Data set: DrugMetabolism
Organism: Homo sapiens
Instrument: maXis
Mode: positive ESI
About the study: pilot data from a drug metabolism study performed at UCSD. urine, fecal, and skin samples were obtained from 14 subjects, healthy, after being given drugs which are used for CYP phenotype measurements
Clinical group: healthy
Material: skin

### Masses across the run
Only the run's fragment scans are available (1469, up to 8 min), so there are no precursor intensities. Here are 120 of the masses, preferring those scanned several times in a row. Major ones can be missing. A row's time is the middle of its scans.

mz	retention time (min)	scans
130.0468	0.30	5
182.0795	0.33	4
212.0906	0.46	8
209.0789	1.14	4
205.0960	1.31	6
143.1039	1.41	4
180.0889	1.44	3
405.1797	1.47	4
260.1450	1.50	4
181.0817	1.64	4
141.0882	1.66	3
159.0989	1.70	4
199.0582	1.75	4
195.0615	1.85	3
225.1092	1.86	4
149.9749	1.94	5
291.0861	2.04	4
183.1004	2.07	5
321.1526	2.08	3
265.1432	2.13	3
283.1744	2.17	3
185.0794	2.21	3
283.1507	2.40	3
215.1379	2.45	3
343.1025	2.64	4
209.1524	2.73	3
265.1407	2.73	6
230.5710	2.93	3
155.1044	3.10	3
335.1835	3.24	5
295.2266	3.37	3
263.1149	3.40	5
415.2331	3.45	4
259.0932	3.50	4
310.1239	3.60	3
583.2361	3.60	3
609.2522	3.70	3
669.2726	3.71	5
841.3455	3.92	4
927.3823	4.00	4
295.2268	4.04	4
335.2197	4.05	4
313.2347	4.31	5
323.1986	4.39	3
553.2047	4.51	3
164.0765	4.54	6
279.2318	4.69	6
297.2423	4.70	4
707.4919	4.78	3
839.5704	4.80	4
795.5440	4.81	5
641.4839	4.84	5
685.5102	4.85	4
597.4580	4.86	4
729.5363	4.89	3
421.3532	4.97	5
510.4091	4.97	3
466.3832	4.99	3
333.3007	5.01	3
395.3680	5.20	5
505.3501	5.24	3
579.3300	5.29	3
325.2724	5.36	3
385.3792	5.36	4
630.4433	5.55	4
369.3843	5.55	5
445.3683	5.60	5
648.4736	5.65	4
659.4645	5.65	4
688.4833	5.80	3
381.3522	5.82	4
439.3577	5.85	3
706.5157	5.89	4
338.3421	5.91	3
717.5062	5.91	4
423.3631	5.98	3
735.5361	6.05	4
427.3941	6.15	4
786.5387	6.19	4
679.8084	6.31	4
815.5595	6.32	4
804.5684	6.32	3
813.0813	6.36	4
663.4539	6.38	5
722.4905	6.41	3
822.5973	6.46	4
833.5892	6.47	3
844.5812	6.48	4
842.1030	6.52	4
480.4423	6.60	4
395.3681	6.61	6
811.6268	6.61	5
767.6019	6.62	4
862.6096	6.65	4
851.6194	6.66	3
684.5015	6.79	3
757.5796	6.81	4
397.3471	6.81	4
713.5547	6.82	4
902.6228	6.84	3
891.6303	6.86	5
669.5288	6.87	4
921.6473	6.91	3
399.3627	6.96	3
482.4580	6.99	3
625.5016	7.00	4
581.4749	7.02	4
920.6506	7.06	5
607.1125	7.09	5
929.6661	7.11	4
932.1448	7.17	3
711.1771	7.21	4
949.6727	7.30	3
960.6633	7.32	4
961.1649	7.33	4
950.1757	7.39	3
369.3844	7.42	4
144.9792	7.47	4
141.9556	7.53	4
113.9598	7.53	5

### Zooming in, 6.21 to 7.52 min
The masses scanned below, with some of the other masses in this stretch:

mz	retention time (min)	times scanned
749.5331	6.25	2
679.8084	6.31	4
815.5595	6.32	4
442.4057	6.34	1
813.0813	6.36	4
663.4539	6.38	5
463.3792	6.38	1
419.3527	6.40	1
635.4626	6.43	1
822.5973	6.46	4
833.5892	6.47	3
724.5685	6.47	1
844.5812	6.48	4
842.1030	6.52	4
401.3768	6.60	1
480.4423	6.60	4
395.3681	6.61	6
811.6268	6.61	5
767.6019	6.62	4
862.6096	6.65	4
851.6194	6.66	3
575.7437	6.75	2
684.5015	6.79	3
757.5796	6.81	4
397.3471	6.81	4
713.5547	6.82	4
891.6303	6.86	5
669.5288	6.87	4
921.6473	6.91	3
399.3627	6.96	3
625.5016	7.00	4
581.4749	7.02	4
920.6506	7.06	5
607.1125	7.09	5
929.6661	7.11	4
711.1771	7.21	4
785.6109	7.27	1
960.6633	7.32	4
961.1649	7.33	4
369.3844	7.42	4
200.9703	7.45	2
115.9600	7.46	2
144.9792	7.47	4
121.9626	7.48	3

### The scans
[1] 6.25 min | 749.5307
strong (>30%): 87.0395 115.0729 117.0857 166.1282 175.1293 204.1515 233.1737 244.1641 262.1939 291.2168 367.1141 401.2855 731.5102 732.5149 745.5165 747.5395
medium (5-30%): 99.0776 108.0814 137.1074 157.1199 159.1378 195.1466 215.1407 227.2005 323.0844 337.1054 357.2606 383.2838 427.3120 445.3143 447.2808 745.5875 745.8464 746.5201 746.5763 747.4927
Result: Fragments with one fitting formula: 137.1074 C8H13N2+, 108.0814 C7H10N+.

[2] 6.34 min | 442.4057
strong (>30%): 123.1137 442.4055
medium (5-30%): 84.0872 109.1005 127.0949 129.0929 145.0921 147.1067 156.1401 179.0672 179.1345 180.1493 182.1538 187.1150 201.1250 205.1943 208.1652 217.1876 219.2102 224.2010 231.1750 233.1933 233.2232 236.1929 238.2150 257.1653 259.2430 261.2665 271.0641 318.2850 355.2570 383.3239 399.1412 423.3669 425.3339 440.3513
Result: Tentative composition C30H52NO+. This ion alone may not settle the call.

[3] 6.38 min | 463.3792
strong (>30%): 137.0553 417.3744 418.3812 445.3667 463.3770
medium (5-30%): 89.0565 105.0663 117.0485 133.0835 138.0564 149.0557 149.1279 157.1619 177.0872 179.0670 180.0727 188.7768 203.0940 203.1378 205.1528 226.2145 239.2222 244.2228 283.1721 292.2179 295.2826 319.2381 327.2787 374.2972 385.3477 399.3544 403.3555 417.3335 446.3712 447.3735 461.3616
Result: Tentative composition C29H51O4+.
Peak assignments: 385.3477 C27H45O+; 403.3555 C27H47O2+; 417.3335 C27H45O3+; 417.3744 C28H49O2+; 445.3667 C29H49O3+; 463.3770 C29H51O4+ (precursor)

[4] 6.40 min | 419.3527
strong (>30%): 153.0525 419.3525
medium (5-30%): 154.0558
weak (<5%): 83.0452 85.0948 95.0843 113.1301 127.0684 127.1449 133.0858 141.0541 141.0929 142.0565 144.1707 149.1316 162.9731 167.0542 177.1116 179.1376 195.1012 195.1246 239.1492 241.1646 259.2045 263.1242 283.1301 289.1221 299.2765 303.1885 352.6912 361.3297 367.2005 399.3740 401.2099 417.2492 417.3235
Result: Tentative composition C27H47O3+.
Peak assignments: 95.0843 C7H11+; 141.0541 C7H9O3+; 149.1316 C11H17+; 153.0525 C8H9O3+; 195.1012 C11H15O3+; 259.2045 C18H27O+; 419.3525 C27H47O3+ (precursor)

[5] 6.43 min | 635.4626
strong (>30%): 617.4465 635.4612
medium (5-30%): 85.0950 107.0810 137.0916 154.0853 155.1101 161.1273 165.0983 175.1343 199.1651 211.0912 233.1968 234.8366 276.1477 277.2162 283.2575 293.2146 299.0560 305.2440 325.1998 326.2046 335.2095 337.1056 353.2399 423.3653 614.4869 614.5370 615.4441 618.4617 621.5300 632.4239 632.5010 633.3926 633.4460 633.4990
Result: Tentative composition C36H63N2O7+.
Peak assignments: 107.0810 C3H11N2O2+; 137.0916 C4H13N2O3+; 154.0853 C8H12NO2+; 161.1273 C7H17N2O2+; 211.0912 C6H15N2O6+; 277.2162 C18H29O2+; 325.1998 C18H29O5+; 335.2095 C22H27N2O+; 353.2399 C19H33N2O4+; 617.4465 C36H61N2O6+; 635.4612 C36H63N2O7+ (precursor)

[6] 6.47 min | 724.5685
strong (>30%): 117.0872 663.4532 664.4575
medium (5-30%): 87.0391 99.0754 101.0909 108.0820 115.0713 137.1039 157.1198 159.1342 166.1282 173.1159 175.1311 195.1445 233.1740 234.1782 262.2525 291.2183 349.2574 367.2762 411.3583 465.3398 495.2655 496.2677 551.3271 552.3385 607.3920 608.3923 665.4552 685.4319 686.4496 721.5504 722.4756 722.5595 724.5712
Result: Tentative composition C42H78NO8+. This ion alone may not settle the call. Some main peaks are unassigned, so the spectrum may be mixed.

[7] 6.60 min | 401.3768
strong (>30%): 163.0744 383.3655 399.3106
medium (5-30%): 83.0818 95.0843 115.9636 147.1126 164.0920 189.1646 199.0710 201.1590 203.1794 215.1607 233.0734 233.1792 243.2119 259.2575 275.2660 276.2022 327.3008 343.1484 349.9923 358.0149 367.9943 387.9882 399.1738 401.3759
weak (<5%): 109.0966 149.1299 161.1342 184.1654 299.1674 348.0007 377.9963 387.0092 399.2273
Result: Tentative composition C28H49O+. Some main peaks are unassigned, so the spectrum may be mixed.

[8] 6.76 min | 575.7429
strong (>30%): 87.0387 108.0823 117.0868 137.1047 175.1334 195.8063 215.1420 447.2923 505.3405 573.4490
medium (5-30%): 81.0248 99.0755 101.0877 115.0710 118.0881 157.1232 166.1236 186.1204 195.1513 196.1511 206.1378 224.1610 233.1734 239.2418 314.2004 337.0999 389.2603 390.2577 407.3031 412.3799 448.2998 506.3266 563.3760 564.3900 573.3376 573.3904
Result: Fragments with one fitting formula: 166.1236 C10H16NO+, 157.1232 C9H17O2+.

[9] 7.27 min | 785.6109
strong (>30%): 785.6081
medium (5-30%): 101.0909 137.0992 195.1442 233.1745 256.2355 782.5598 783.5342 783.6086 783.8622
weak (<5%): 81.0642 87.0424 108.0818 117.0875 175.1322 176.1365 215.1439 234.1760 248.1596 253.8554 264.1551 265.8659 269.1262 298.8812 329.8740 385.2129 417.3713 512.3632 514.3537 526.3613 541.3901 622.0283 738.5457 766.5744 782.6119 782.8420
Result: Fragments with one fitting formula: 108.0818 C7H10N+, 87.0424 C4H7O2+.

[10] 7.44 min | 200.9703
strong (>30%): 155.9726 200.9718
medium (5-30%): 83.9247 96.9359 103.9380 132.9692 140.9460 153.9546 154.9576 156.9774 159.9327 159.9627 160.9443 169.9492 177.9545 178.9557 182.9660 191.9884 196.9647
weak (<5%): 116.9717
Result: Likely inorganic or metal-containing ion. This scan alone may not settle the call.

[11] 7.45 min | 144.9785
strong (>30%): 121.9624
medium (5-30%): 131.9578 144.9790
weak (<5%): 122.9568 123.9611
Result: Likely inorganic or metal-containing ion.

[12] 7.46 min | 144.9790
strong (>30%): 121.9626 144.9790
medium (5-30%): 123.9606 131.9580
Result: Likely inorganic or metal-containing ion. This scan alone may not settle the call.

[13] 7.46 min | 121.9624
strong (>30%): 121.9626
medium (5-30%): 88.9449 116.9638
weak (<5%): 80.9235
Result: Likely inorganic or metal-containing ion. This scan alone may not settle the call.

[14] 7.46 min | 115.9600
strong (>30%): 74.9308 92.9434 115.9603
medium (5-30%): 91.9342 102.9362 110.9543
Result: Likely inorganic or metal-containing ion.

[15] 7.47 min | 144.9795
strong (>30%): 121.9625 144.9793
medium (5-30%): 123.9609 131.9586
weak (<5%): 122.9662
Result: Likely inorganic or metal-containing ion. This scan alone may not settle the call.

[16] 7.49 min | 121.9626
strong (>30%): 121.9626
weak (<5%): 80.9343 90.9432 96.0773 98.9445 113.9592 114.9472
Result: Likely inorganic or metal-containing ion.

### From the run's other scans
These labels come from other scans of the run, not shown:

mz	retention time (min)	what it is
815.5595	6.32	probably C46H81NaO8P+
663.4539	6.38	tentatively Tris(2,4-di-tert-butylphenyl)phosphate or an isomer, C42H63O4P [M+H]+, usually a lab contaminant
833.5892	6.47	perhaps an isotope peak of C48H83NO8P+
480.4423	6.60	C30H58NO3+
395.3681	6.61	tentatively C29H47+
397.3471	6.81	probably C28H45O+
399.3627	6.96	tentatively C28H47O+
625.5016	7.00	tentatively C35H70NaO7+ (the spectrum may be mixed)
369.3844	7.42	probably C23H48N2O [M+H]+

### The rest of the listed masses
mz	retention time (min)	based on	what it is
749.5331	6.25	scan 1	unassigned
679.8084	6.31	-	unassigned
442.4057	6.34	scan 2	tentatively C30H52NO+
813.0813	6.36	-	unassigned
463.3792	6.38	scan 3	tentatively C29H51O4+
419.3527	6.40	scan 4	tentatively C27H47O3+
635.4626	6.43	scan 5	tentatively C36H63N2O7+
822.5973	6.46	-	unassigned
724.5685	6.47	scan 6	tentatively C42H78NO8+ (the spectrum may be mixed)
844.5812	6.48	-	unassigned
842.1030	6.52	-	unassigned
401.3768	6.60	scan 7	tentatively C28H49O+ (the spectrum may be mixed)
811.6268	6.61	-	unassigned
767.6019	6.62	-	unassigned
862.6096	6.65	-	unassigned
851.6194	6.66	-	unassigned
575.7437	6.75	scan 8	unassigned
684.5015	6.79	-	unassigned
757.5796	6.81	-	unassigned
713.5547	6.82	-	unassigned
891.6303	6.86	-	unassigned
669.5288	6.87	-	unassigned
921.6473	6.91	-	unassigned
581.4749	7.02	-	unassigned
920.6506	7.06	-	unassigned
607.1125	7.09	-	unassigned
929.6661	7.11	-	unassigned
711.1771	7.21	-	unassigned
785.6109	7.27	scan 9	unassigned
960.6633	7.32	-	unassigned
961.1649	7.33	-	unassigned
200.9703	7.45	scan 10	probably an inorganic or metal-containing ion
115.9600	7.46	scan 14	probably an inorganic or metal-containing ion
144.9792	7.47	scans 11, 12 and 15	probably an inorganic or metal-containing ion
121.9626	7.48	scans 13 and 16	probably an inorganic or metal-containing ion